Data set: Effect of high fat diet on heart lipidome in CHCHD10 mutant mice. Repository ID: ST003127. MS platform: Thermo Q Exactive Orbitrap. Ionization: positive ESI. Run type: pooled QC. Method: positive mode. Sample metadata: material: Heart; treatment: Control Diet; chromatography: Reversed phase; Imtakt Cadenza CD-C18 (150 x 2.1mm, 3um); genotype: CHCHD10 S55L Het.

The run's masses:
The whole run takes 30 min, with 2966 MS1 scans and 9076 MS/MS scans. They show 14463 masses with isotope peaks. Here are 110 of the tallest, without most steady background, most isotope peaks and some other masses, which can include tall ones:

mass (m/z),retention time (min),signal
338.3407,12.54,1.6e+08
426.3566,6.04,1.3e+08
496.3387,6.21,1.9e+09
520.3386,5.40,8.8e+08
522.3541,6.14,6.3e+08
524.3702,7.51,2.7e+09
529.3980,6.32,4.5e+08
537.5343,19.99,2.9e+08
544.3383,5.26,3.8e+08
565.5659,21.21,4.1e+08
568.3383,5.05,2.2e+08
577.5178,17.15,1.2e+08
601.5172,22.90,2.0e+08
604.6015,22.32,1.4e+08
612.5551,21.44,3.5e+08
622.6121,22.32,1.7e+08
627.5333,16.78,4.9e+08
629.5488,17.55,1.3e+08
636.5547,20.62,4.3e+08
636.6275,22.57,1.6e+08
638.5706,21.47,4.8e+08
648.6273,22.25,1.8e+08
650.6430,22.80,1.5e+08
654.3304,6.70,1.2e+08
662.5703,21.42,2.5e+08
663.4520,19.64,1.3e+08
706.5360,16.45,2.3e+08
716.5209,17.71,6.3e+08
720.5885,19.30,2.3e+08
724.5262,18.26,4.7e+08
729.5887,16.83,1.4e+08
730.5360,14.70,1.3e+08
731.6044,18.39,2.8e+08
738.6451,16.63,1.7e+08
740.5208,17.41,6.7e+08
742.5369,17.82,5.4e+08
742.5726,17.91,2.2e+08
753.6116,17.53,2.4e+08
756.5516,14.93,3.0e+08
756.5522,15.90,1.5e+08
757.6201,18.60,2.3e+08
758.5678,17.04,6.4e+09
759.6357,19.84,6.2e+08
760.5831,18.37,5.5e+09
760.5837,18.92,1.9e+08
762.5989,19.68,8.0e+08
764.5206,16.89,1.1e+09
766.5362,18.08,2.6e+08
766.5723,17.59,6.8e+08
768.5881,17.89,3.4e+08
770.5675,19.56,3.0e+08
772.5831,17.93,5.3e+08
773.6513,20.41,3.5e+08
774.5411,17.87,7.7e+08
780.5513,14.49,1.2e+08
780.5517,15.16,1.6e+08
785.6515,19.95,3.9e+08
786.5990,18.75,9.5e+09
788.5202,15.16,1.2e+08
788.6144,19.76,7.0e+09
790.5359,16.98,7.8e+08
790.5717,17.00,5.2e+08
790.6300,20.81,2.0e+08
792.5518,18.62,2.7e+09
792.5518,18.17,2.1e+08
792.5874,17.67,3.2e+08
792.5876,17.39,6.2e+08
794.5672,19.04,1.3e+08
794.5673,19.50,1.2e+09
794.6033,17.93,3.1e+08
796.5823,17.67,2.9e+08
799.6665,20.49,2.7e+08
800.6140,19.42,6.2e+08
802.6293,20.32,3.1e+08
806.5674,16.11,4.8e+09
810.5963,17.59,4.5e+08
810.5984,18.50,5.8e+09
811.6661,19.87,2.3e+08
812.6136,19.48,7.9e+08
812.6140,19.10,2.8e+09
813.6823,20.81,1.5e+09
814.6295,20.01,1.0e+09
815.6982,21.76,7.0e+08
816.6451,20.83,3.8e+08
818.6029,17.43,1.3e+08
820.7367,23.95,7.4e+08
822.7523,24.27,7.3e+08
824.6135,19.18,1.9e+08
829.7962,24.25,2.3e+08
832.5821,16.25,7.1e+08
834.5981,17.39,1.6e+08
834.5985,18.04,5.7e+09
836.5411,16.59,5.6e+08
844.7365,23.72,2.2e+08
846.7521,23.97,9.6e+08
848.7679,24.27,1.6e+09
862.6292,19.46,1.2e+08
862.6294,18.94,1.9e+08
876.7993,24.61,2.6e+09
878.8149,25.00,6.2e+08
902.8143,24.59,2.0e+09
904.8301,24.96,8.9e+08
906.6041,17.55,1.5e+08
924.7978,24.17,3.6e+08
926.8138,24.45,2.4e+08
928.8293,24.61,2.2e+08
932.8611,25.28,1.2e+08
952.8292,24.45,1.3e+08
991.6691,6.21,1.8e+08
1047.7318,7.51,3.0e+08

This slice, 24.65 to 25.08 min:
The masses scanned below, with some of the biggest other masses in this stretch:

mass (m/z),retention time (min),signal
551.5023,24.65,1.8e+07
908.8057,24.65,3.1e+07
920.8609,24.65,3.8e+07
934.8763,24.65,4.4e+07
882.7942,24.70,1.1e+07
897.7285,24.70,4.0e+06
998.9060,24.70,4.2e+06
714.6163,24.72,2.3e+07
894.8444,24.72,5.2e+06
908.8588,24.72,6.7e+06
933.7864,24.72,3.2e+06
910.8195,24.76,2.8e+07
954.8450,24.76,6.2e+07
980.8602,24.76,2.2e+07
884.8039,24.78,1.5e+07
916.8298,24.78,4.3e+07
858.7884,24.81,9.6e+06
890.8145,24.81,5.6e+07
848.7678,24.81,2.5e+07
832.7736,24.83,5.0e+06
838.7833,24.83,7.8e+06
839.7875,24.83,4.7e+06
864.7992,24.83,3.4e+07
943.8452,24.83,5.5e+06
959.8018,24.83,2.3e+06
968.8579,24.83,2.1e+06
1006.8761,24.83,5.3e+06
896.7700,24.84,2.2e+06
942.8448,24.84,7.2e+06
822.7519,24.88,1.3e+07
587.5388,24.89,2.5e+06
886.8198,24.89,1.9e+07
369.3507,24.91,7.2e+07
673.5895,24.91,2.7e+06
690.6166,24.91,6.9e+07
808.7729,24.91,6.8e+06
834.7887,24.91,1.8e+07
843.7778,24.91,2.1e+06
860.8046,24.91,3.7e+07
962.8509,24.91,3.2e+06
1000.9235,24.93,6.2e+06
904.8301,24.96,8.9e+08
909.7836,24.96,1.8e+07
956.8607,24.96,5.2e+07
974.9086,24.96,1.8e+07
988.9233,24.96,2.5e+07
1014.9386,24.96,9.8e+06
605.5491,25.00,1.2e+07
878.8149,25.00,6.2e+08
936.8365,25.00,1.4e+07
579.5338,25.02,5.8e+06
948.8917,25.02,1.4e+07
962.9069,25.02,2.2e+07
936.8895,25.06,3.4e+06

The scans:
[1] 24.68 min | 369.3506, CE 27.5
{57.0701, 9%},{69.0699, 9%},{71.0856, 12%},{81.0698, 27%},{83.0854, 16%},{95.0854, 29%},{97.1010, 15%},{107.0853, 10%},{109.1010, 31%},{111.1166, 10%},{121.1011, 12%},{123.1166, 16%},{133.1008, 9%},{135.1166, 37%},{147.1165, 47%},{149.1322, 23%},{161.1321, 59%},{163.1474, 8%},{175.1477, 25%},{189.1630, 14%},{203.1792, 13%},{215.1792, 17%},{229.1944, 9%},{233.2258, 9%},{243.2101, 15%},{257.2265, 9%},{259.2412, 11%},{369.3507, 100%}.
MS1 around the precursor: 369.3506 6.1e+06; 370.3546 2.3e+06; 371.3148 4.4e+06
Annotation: Ion formula C27H45+; adduct and structure open.
Assigned peaks: 57.0701 = C4H9+; 69.0699 = C5H9+; 71.0856 = C5H11+; 81.0698 = C6H9+; 83.0854 = C6H11+; 95.0854 = C7H11+; 97.1010 = C7H13+; 107.0853 = C8H11+; 109.1010 = C8H13+; 111.1166 = C8H15+; 121.1011 = C9H13+; 123.1166 = C9H15+; 133.1008 = C10H13+; 135.1166 = C10H15+; 147.1165 = C11H15+; 149.1322 = C11H17+; 161.1321 = C12H17+; 163.1474 = C12H19+; 175.1477 = C13H19+; 189.1630 = C14H21+; 203.1792 = C15H23+; 215.1792 = C16H23+; 229.1944 = C17H25+; 233.2258 = C17H29+; 243.2101 = C18H27+; 257.2265 = C19H29+; 259.2412 = C19H31+; 369.3507 = C27H45+ precursor

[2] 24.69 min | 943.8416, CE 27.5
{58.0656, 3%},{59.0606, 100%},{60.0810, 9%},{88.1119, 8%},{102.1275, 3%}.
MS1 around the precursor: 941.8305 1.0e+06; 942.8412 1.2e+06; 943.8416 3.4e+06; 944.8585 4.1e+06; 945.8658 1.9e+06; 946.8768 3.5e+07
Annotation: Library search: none. No confident formula. By mass alone: 88.1119 C5H14N+, 60.0810 C3H10N+, 59.0606 C2H7N2+.

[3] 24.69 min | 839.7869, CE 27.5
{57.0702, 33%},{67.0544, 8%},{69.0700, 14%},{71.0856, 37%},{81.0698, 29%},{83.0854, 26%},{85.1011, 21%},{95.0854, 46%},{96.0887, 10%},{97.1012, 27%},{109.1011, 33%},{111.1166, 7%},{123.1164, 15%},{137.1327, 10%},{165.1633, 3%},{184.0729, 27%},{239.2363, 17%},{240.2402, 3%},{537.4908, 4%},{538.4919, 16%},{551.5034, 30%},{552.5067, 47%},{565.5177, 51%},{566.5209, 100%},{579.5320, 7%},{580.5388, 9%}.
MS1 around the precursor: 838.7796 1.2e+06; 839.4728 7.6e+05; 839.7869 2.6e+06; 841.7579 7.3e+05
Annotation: Ion formula C52H104NO6+; adduct and structure open. What was isolated is the M+1 isotope of that ion.

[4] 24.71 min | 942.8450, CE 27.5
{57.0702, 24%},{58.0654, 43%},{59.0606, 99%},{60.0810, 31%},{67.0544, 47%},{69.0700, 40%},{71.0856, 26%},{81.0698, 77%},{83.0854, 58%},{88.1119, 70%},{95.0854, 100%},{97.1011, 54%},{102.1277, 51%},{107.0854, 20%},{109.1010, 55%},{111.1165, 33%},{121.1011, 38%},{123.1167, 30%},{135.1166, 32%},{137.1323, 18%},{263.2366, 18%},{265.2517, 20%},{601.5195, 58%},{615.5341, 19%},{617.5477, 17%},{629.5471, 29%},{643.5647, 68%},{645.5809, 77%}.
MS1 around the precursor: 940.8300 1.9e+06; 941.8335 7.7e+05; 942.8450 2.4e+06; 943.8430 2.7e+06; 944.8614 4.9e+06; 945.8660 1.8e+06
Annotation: Ion formula C60H112NO6+; adduct and structure open.
Assigned peaks: 57.0702 = C4H9+; 67.0544 = C5H7+; 69.0700 = C5H9+; 71.0856 = C5H11+; 81.0698 = C6H9+; 83.0854 = C6H11+; 95.0854 = C7H11+; 97.1011 = C7H13+; 107.0854 = C8H11+; 109.1010 = C8H13+; 111.1165 = C8H15+; 121.1011 = C9H13+; 123.1167 = C9H15+; 135.1166 = C10H15+; 137.1323 = C10H17+; 263.2366 = C18H31O+; 265.2517 = C18H33O+; 601.5195 = C39H69O4+; 615.5341 = C40H71O4+; 617.5477 = C40H73O4+; 629.5471 = C41H73O4+; 643.5647 = C42H75O4+; 645.5809 = C42H77O4+

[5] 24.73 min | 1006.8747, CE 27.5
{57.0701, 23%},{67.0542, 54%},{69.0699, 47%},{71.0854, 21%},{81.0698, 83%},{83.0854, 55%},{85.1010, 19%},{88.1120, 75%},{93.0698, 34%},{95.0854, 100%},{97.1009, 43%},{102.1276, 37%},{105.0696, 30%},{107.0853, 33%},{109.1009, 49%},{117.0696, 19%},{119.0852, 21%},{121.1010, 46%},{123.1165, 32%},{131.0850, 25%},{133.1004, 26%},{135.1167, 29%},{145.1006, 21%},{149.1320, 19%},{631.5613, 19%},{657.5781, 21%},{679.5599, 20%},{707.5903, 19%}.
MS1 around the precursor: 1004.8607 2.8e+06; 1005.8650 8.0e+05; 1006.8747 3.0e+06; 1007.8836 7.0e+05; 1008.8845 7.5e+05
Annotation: Ion formula C65H116NO6+; adduct and structure open.
Assigned peaks: 57.0701 = C4H9+; 67.0542 = C5H7+; 69.0699 = C5H9+; 71.0854 = C5H11+; 81.0698 = C6H9+; 83.0854 = C6H11+; 85.1010 = C6H13+; 93.0698 = C7H9+; 95.0854 = C7H11+; 97.1009 = C7H13+; 105.0696 = C8H9+; 107.0853 = C8H11+; 109.1009 = C8H13+; 117.0696 = C9H9+; 119.0852 = C9H11+; 121.1010 = C9H13+; 123.1165 = C9H15+; 131.0850 = C10H11+; 133.1004 = C10H13+; 135.1167 = C10H15+; 145.1006 = C11H13+; 149.1320 = C11H17+; 657.5781 = C43H77O4+

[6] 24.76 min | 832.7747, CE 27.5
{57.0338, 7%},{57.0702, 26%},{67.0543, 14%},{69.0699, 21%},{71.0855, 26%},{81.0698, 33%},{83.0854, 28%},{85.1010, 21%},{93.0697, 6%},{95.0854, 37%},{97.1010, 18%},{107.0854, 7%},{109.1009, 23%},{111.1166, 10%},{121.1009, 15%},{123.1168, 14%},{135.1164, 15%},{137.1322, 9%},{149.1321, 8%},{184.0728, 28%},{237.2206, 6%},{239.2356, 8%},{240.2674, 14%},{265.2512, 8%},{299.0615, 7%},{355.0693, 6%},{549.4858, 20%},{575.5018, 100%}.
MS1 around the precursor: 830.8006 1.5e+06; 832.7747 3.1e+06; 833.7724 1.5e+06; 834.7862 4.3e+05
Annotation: Best ion formula, uncertain: C53H102NO5+.
Assigned peaks: 57.0338 = C3H5O+; 57.0702 = C4H9+; 67.0543 = C5H7+; 69.0699 = C5H9+; 71.0855 = C5H11+; 81.0698 = C6H9+; 83.0854 = C6H11+; 85.1010 = C6H13+; 93.0697 = C7H9+; 95.0854 = C7H11+; 97.1010 = C7H13+; 107.0854 = C8H11+; 109.1009 = C8H13+; 111.1166 = C8H15+; 121.1009 = C9H13+; 123.1168 = C9H15+; 135.1164 = C10H15+; 137.1322 = C10H17+; 149.1321 = C11H17+; 237.2206 = C16H29O+; 239.2356 = C16H31O+; 240.2674 = C16H34N+; 265.2512 = C18H33O+; 549.4858 = C35H65O4+; 575.5018 = C37H67O4+

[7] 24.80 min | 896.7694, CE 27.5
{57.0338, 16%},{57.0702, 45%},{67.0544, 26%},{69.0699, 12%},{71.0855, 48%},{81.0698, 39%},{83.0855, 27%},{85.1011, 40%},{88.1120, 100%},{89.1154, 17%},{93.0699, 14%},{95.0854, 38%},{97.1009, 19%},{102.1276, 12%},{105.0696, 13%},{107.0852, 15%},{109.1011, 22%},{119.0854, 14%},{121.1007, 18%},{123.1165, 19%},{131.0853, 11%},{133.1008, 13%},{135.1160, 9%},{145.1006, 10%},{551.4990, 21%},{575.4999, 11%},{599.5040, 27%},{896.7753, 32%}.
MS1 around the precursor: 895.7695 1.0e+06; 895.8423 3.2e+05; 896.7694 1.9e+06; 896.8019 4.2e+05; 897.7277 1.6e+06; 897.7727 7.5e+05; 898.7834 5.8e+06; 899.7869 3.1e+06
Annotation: Ion formula C57H102NO6+; adduct and structure open. Class: Glycerolipids.
Assigned peaks: 57.0338 = C3H5O+; 57.0702 = C4H9+; 67.0544 = C5H7+; 69.0699 = C5H9+; 71.0855 = C5H11+; 81.0698 = C6H9+; 83.0855 = C6H11+; 85.1011 = C6H13+; 93.0699 = C7H9+; 95.0854 = C7H11+; 97.1009 = C7H13+; 105.0696 = C8H9+; 107.0852 = C8H11+; 109.1011 = C8H13+; 119.0854 = C9H11+; 121.1007 = C9H13+; 123.1165 = C9H15+; 131.0853 = C10H11+; 133.1008 = C10H13+; 135.1160 = C10H15+; 145.1006 = C11H13+; 599.5040 = C39H67O4+; 896.7753 = C57H102NO6+ precursor

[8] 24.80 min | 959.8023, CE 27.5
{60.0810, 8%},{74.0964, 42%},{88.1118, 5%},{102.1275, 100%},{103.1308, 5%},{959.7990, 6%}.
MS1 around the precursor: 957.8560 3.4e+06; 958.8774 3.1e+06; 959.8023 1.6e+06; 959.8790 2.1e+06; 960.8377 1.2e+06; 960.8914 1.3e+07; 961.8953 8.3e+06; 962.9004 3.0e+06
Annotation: Best ion formula, uncertain: C63H107O6+. Another ion of the same compound would help confirm this. Some main peaks are unassigned, so the spectrum may be mixed. The spectrum may be mixed.

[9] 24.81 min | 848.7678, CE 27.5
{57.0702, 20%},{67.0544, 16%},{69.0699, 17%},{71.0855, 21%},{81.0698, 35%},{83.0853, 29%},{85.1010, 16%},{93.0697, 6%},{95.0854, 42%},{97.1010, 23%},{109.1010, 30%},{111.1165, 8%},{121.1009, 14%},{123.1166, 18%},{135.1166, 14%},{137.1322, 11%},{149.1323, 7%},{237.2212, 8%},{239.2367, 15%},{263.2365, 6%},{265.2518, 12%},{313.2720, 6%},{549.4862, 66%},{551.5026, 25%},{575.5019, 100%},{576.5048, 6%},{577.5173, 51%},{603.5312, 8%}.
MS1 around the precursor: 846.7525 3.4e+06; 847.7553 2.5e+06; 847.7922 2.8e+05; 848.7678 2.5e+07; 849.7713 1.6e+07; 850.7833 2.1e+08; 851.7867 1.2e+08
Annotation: Lipid: TG 50:2 (C53H98O6, [M+NH4]+). Sum composition; the individual chains are not resolved.
Assigned peaks: 57.0702 = C4H9+; 67.0544 = C5H7+; 69.0699 = C5H9+; 71.0855 = C5H11+; 81.0698 = C6H9+; 83.0853 = C6H11+; 85.1010 = C6H13+; 93.0697 = C7H9+; 95.0854 = C7H11+; 97.1010 = C7H13+; 109.1010 = C8H13+; 111.1165 = C8H15+; 121.1009 = C9H13+; 123.1166 = C9H15+; 135.1166 = C10H15+; 137.1322 = C10H17+; 149.1323 = C11H17+; 237.2212 = C16H29O+; 239.2367 = C16H31O+; 263.2365 = C18H31O+; 265.2518 = C18H33O+; 549.4862 = C35H65O4+; 551.5026 = C35H67O4+; 575.5019 = C37H67O4+; 577.5173 = C37H69O4+

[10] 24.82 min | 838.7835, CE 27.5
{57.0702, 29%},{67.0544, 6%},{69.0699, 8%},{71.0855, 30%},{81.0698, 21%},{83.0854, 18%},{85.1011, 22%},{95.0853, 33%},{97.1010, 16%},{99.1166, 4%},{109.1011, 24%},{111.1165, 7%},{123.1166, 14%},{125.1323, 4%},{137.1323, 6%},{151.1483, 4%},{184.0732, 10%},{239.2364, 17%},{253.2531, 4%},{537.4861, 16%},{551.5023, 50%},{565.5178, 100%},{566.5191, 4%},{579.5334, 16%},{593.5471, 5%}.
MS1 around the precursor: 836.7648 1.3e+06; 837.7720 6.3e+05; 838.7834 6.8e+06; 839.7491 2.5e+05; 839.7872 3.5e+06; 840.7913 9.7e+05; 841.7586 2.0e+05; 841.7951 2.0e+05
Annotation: triacylglycerol; TG 49:0; C52H100O6; [M+NH4]+.
Assigned peaks: 57.0702 = C4H9+; 67.0544 = C5H7+; 69.0699 = C5H9+; 71.0855 = C5H11+; 81.0698 = C6H9+; 83.0854 = C6H11+; 85.1011 = C6H13+; 95.0853 = C7H11+; 97.1010 = C7H13+; 109.1011 = C8H13+; 111.1165 = C8H15+; 123.1166 = C9H15+; 137.1323 = C10H17+; 151.1483 = C11H19+; 239.2364 = C16H31O+; 537.4861 = C34H65O4+; 551.5023 = C35H67O4+; 565.5178 = C36H69O4+; 579.5334 = C37H71O4+

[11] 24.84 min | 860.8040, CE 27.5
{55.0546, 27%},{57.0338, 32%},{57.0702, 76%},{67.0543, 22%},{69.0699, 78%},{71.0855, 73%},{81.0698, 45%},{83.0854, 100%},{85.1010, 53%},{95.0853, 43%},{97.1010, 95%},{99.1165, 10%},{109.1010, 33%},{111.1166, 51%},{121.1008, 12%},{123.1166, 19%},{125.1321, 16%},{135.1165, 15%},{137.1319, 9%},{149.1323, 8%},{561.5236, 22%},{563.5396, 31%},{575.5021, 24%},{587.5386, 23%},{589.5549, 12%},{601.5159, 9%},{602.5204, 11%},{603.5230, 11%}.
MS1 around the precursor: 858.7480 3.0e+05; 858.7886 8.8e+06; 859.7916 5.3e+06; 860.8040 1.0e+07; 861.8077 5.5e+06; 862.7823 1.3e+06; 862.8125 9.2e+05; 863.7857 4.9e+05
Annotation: Likely formula C55H102O5 ([M+NH4]+, ion C55H106NO5+).
Assigned peaks: 55.0546 = C4H7+; 57.0338 = C3H5O+; 57.0702 = C4H9+; 67.0543 = C5H7+; 69.0699 = C5H9+; 71.0855 = C5H11+; 81.0698 = C6H9+; 83.0854 = C6H11+; 85.1010 = C6H13+; 95.0853 = C7H11+; 97.1010 = C7H13+; 99.1165 = C7H15+; 109.1010 = C8H13+; 111.1166 = C8H15+; 121.1008 = C9H13+; 123.1166 = C9H15+; 125.1321 = C9H17+; 135.1165 = C10H15+; 137.1319 = C10H17+; 149.1323 = C11H17+; 561.5236 = C37H69O3+; 563.5396 = C37H71O3+; 575.5021 = C37H67O4+; 587.5386 = C39H71O3+; 589.5549 = C39H73O3+; 603.5230 = C38H69NO4+•

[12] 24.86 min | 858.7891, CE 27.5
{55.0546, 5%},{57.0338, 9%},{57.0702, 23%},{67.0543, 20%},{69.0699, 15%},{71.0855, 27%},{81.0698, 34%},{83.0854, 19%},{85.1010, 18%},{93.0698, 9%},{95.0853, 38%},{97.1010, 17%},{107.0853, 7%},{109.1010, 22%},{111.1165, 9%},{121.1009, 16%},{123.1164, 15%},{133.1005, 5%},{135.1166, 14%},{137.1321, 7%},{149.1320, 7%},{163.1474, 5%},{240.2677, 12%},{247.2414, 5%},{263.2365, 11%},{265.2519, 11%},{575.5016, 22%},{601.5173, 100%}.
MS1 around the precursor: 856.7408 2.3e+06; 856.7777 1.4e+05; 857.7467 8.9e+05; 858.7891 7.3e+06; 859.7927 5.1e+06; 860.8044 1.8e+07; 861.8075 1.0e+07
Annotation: Likely formula C55H100O5 ([M+NH4]+, ion C55H104NO5+).
Assigned peaks: 55.0546 = C4H7+; 57.0338 = C3H5O+; 57.0702 = C4H9+; 67.0543 = C5H7+; 69.0699 = C5H9+; 71.0855 = C5H11+; 81.0698 = C6H9+; 83.0854 = C6H11+; 85.1010 = C6H13+; 93.0698 = C7H9+; 95.0853 = C7H11+; 97.1010 = C7H13+; 107.0853 = C8H11+; 109.1010 = C8H13+; 111.1165 = C8H15+; 121.1009 = C9H13+; 123.1164 = C9H15+; 133.1005 = C10H13+; 135.1166 = C10H15+; 137.1321 = C10H17+; 149.1320 = C11H17+; 163.1474 = C12H19+; 240.2677 = C16H34N+; 247.2414 = C18H31+; 263.2365 = C18H31O+; 265.2519 = C18H33O+; 575.5016 = C37H67O4+; 601.5173 = C39H69O4+

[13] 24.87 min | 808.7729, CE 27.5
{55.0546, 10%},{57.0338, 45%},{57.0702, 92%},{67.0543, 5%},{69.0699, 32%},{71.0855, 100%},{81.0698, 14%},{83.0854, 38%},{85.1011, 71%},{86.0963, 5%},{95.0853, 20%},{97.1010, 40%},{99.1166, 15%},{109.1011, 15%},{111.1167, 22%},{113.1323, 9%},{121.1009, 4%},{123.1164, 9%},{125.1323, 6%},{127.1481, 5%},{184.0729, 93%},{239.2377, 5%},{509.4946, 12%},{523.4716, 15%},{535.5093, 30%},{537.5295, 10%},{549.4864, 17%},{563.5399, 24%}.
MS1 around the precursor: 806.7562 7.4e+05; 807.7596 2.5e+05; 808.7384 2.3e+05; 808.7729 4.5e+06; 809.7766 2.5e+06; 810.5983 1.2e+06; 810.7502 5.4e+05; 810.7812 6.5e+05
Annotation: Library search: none. No confident formula. By mass alone: 125.1323 C9H17+, 123.1164 C9H15+, 113.1323 C8H17+, 111.1167 C8H15+, 109.1011 C8H13+, 99.1166 C7H15+, 97.1010 C7H13+, 95.0853 C7H11+, 85.1011 C6H13+, 83.0854 C6H11+, 81.0698 C6H9+, 71.0855 C5H11+, 69.0699 C5H9+, 57.0702 C4H9+, 57.0338 C3H5O+, 55.0546 C4H7+.

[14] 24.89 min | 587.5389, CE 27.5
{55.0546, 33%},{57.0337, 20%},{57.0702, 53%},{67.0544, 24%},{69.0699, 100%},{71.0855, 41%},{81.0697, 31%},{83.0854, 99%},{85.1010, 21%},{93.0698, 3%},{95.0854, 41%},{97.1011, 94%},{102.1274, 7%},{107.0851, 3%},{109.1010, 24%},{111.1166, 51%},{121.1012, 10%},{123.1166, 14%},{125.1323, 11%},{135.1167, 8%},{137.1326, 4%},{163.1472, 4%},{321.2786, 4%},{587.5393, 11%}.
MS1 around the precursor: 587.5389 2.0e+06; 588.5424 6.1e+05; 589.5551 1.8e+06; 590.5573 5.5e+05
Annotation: Elutes with scan 11, whose fragments include this mass, so it may be a piece formed before the scan. From this scan alone: Best ion formula, uncertain: C39H71O3+. Another ion of the same compound would help confirm this.
Assigned peaks: 55.0546 = C4H7+; 57.0337 = C3H5O+; 57.0702 = C4H9+; 67.0544 = C5H7+; 69.0699 = C5H9+; 71.0855 = C5H11+; 81.0697 = C6H9+; 83.0854 = C6H11+; 85.1010 = C6H13+; 95.0854 = C7H11+; 97.1011 = C7H13+; 109.1010 = C8H13+; 111.1166 = C8H15+; 121.1012 = C9H13+; 123.1166 = C9H15+; 125.1323 = C9H17+; 135.1167 = C10H15+; 163.1472 = C12H19+; 587.5393 = C39H71O3+ precursor

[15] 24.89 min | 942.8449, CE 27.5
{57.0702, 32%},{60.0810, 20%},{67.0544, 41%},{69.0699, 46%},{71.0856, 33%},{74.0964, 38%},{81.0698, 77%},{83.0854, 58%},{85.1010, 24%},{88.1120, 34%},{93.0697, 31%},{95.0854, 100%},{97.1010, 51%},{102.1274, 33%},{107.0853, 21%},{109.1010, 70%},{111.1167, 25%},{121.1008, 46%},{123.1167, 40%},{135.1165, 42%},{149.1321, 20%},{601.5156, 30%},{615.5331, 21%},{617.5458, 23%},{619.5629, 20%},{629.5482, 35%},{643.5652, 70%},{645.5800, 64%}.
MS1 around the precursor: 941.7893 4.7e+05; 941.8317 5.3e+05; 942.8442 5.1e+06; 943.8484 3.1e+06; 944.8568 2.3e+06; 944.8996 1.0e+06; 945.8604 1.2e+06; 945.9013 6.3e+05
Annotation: Best ion formula, uncertain: C60H112NO6+.
Assigned peaks: 57.0702 = C4H9+; 67.0544 = C5H7+; 69.0699 = C5H9+; 71.0856 = C5H11+; 81.0698 = C6H9+; 83.0854 = C6H11+; 85.1010 = C6H13+; 93.0697 = C7H9+; 95.0854 = C7H11+; 97.1010 = C7H13+; 107.0853 = C8H11+; 109.1010 = C8H13+; 111.1167 = C8H15+; 121.1008 = C9H13+; 123.1167 = C9H15+; 135.1165 = C10H15+; 149.1321 = C11H17+; 615.5331 = C40H71O4+; 619.5629 = C40H75O4+; 629.5482 = C41H73O4+; 643.5652 = C42H75O4+; 645.5800 = C42H77O4+

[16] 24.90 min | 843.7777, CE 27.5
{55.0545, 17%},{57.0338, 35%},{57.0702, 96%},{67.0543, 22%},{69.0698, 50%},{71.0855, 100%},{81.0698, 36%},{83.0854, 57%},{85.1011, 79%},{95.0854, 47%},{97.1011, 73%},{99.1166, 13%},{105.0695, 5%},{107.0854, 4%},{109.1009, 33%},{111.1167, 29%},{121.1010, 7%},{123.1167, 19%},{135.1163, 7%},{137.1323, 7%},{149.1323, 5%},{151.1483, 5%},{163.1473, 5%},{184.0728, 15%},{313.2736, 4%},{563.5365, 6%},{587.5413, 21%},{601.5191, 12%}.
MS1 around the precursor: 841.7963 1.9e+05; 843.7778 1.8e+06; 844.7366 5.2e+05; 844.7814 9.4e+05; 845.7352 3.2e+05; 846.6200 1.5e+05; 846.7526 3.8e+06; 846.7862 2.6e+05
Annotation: Appears at about the same time as scan 11, and together they fit one molecule, C55H102O5, as [M+NH4]+ there and [M+H]+ here. That would make the ion C55H103O5+.
Assigned peaks: 55.0545 = C4H7+; 57.0338 = C3H5O+; 57.0702 = C4H9+; 67.0543 = C5H7+; 69.0698 = C5H9+; 71.0855 = C5H11+; 81.0698 = C6H9+; 83.0854 = C6H11+; 85.1011 = C6H13+; 95.0854 = C7H11+; 97.1011 = C7H13+; 99.1166 = C7H15+; 105.0695 = C8H9+; 107.0854 = C8H11+; 109.1009 = C8H13+; 111.1167 = C8H15+; 121.1010 = C9H13+; 123.1167 = C9H15+; 135.1163 = C10H15+; 137.1323 = C10H17+; 149.1323 = C11H17+; 151.1483 = C11H19+; 163.1473 = C12H19+; 313.2736 = C19H37O3+; 601.5191 = C39H69O4+

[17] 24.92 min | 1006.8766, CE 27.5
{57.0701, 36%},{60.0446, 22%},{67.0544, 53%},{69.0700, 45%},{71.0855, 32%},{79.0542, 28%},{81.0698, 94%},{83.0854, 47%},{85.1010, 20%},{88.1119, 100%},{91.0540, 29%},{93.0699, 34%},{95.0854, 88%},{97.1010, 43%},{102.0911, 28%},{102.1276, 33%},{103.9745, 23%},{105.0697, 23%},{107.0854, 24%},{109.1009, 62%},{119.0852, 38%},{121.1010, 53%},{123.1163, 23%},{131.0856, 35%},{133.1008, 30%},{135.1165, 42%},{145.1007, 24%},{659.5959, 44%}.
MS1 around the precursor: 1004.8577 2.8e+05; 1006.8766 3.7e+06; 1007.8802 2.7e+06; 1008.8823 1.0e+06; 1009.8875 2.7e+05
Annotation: Ion formula C65H116NO6+; adduct and structure open.
Assigned peaks: 57.0701 = C4H9+; 67.0544 = C5H7+; 69.0700 = C5H9+; 71.0855 = C5H11+; 79.0542 = C6H7+; 81.0698 = C6H9+; 83.0854 = C6H11+; 85.1010 = C6H13+; 91.0540 = C7H7+; 93.0699 = C7H9+; 95.0854 = C7H11+; 97.1010 = C7H13+; 105.0697 = C8H9+; 107.0854 = C8H11+; 109.1009 = C8H13+; 119.0852 = C9H11+; 121.1010 = C9H13+; 123.1163 = C9H15+; 131.0856 = C10H11+; 133.1008 = C10H13+; 135.1165 = C10H15+; 145.1007 = C11H13+; 659.5959 = C43H79O4+

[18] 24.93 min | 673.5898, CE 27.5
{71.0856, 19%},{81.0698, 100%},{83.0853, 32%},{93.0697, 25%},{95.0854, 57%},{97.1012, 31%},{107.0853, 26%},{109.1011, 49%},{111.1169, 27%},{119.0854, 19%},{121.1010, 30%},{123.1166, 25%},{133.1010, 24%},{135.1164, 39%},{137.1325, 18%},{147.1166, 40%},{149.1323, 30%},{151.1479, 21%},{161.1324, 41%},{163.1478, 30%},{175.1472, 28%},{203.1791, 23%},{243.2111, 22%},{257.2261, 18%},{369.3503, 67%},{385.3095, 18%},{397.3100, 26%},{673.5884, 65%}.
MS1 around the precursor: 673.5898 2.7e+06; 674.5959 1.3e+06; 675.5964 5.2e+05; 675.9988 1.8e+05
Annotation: Likely the lipid CE 20:4 (C47H76O2, [M+H]+).
Assigned peaks: 71.0856 = C5H11+; 81.0698 = C6H9+; 83.0853 = C6H11+; 93.0697 = C7H9+; 95.0854 = C7H11+; 97.1012 = C7H13+; 107.0853 = C8H11+; 109.1011 = C8H13+; 111.1169 = C8H15+; 119.0854 = C9H11+; 121.1010 = C9H13+; 123.1166 = C9H15+; 133.1010 = C10H13+; 135.1164 = C10H15+; 137.1325 = C10H17+; 147.1166 = C11H15+; 149.1323 = C11H17+; 151.1479 = C11H19+; 161.1324 = C12H17+; 163.1478 = C12H19+; 175.1472 = C13H19+; 203.1791 = C15H23+; 243.2111 = C18H27+; 257.2261 = C19H29+; 369.3503 = C27H45+; 385.3095 = C26H41O2+; 397.3100 = C27H41O2+; 673.5884 = C47H77O2+ precursor

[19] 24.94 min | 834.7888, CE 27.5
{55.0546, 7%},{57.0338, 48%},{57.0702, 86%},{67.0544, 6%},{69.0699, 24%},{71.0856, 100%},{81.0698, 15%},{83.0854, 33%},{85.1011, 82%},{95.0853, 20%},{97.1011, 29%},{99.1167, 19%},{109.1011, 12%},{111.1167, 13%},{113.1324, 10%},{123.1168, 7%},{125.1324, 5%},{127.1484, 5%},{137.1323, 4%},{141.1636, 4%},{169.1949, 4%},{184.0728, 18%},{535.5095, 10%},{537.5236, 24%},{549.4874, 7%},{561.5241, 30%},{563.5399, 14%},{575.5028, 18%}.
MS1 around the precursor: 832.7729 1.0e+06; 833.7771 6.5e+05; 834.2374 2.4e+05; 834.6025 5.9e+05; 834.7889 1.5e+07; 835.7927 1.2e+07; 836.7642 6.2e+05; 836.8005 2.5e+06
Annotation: Likely formula C53H100O5 ([M+NH4]+, ion C53H104NO5+).
Assigned peaks: 55.0546 = C4H7+; 57.0338 = C3H5O+; 57.0702 = C4H9+; 67.0544 = C5H7+; 69.0699 = C5H9+; 71.0856 = C5H11+; 81.0698 = C6H9+; 83.0854 = C6H11+; 85.1011 = C6H13+; 95.0853 = C7H11+; 97.1011 = C7H13+; 99.1167 = C7H15+; 109.1011 = C8H13+; 111.1167 = C8H15+; 113.1324 = C8H17+; 123.1168 = C9H15+; 125.1324 = C9H17+; 127.1484 = C9H19+; 137.1323 = C10H17+; 141.1636 = C10H21+; 169.1949 = C12H25+; 535.5095 = C35H67O3+; 537.5236 = C35H69O3+; 549.4874 = C35H65O4+; 561.5241 = C37H69O3+; 563.5399 = C37H71O3+

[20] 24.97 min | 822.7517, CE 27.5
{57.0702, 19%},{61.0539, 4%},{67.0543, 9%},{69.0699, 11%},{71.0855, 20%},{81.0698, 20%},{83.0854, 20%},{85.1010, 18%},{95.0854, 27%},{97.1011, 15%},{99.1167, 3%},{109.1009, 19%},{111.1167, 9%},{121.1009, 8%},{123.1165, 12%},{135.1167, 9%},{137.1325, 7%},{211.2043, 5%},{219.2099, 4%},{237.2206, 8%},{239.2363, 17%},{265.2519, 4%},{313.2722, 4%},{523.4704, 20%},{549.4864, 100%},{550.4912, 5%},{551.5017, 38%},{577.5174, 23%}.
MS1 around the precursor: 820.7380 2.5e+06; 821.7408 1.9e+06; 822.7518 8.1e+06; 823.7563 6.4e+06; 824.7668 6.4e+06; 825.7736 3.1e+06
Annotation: triacylglycerol; TG 48:1; C51H96O6; [M+NH4]+.
Assigned peaks: 57.0702 = C4H9+; 67.0543 = C5H7+; 69.0699 = C5H9+; 71.0855 = C5H11+; 81.0698 = C6H9+; 83.0854 = C6H11+; 85.1010 = C6H13+; 95.0854 = C7H11+; 97.1011 = C7H13+; 109.1009 = C8H13+; 111.1167 = C8H15+; 121.1009 = C9H13+; 123.1165 = C9H15+; 135.1167 = C10H15+; 137.1325 = C10H17+; 211.2043 = C14H27O+; 237.2206 = C16H29O+; 239.2363 = C16H31O+; 523.4704 = C33H63O4+; 549.4864 = C35H65O4+; 551.5017 = C35H67O4+; 577.5174 = C37H69O4+

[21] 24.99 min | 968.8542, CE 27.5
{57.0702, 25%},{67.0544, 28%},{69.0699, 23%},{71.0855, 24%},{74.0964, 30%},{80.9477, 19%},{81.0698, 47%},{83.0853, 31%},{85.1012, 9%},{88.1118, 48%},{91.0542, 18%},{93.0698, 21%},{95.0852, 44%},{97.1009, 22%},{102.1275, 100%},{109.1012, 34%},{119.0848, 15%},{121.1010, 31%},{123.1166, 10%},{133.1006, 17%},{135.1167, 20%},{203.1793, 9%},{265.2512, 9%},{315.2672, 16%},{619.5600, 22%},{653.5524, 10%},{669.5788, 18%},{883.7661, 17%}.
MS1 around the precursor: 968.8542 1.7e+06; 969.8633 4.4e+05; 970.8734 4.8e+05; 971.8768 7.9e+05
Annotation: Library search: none. No confident formula. By mass alone: 135.1167 C10H15+, 133.1006 C10H13+, 123.1166 C9H15+, 121.1010 C9H13+, 119.0848 C9H11+, 109.1012 C8H13+, 102.1275 C6H16N+, 97.1009 C7H13+, 95.0852 C7H11+, 93.0698 C7H9+, 91.0542 C7H7+, 88.1118 C5H14N+, 85.1012 C6H13+, 83.0853 C6H11+, 81.0698 C6H9+, 74.0964 C4H12N+, 71.0855 C5H11+, 69.0699 C5H9+, 67.0544 C5H7+, 57.0702 C4H9+.

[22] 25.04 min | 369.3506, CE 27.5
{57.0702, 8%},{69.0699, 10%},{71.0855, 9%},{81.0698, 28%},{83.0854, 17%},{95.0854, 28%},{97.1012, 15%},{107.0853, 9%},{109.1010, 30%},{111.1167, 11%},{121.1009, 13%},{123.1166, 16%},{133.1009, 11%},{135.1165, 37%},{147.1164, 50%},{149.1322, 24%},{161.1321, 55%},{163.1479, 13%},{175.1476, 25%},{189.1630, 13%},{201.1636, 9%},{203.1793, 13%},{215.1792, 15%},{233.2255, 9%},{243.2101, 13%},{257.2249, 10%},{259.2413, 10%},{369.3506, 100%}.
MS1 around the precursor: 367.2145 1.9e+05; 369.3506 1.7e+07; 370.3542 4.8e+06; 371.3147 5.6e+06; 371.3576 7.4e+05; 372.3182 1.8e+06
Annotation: Ion formula C27H45+; adduct and structure open. Possibly formed in the source.
Assigned peaks: 57.0702 = C4H9+; 69.0699 = C5H9+; 71.0855 = C5H11+; 81.0698 = C6H9+; 83.0854 = C6H11+; 95.0854 = C7H11+; 97.1012 = C7H13+; 107.0853 = C8H11+; 109.1010 = C8H13+; 111.1167 = C8H15+; 121.1009 = C9H13+; 123.1166 = C9H15+; 133.1009 = C10H13+; 135.1165 = C10H15+; 147.1164 = C11H15+; 149.1322 = C11H17+; 161.1321 = C12H17+; 163.1479 = C12H19+; 175.1476 = C13H19+; 189.1630 = C14H21+; 201.1636 = C15H21+; 203.1793 = C15H23+; 215.1792 = C16H23+; 233.2255 = C17H29+; 243.2101 = C18H27+; 259.2413 = C19H31+; 369.3506 = C27H45+ precursor

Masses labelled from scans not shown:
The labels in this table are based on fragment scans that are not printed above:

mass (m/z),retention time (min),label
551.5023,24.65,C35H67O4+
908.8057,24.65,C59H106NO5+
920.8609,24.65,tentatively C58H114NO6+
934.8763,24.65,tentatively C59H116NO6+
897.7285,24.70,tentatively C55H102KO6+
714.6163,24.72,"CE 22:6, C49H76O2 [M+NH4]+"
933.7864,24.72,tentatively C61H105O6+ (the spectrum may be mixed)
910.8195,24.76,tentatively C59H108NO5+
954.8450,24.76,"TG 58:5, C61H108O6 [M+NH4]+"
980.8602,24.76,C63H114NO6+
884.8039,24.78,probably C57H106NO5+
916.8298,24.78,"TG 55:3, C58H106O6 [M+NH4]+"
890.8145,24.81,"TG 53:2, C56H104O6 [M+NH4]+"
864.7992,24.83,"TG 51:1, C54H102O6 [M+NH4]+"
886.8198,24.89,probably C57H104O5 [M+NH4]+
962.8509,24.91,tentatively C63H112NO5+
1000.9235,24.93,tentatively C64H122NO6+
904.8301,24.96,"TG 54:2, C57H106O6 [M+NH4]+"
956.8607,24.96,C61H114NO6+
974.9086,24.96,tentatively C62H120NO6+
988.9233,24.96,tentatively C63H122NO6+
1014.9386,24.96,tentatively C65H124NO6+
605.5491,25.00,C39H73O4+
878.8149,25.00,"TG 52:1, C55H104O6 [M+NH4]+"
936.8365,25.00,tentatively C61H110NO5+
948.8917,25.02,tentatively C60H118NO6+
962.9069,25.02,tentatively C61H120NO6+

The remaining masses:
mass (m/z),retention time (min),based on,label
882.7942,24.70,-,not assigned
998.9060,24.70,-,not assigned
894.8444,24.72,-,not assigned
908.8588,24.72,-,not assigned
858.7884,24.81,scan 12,probably C55H100O5 [M+NH4]+
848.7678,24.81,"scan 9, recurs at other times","TG 50:2, C53H98O6 [M+NH4]+ (perhaps background, or a peak's tail)"
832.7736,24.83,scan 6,tentatively C53H102NO5+
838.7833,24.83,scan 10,"TG 49:0, C52H100O6 [M+NH4]+"
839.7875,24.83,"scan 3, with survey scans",probably an isotope peak of 838.7833
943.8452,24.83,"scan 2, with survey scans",probably an isotope peak of 942.8448
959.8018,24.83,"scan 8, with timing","tentatively C63H107O6+ (the spectrum may be mixed), though it may just be [M+Na]+ of the molecule that gives 954.8450 (TG 58:5)"
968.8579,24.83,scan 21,not assigned
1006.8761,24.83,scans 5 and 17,C65H116NO6+
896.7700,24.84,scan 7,C57H102NO6+
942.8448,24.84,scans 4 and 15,C60H112NO6+
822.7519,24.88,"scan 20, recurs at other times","TG 48:1, C51H96O6 [M+NH4]+ (perhaps background, or a peak's tail)"
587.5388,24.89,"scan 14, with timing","C39H71O3+, probably an in-source fragment of the molecule that gives 860.8046 (C55H102O5)"
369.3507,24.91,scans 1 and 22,C27H45+
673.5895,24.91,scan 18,"likely CE 20:4, C47H76O2 [M+H]+"
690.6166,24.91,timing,probably [M+NH4]+ of the molecule that gives 673.5895 (likely CE 20:4)
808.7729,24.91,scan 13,not assigned
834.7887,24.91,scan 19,probably C53H100O5 [M+NH4]+
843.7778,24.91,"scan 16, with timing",probably [M+H]+ of the molecule that gives 860.8046 (C55H102O5)
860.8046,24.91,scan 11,probably C55H102O5 [M+NH4]+
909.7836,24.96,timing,probably [M+Na]+ of the molecule that gives 904.8301 (TG 54:2)
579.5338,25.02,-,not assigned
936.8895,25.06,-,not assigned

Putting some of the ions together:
- At 24.91 min, 2 masses probably come from one molecule, likely CE 20:4 (C47H76O2): 673.5895 [M+H]+ and 690.6166 [M+NH4]+.
- At 24.91 min, 3 masses probably come from one molecule, C55H102O5: 860.8046 [M+NH4]+, 843.7778 [M+H]+ and 587.5388 fragment.
- At 24.96 min, 2 masses probably come from one molecule, TG 54:2 (C57H106O6): 904.8301 [M+NH4]+ and 909.7836 [M+Na]+.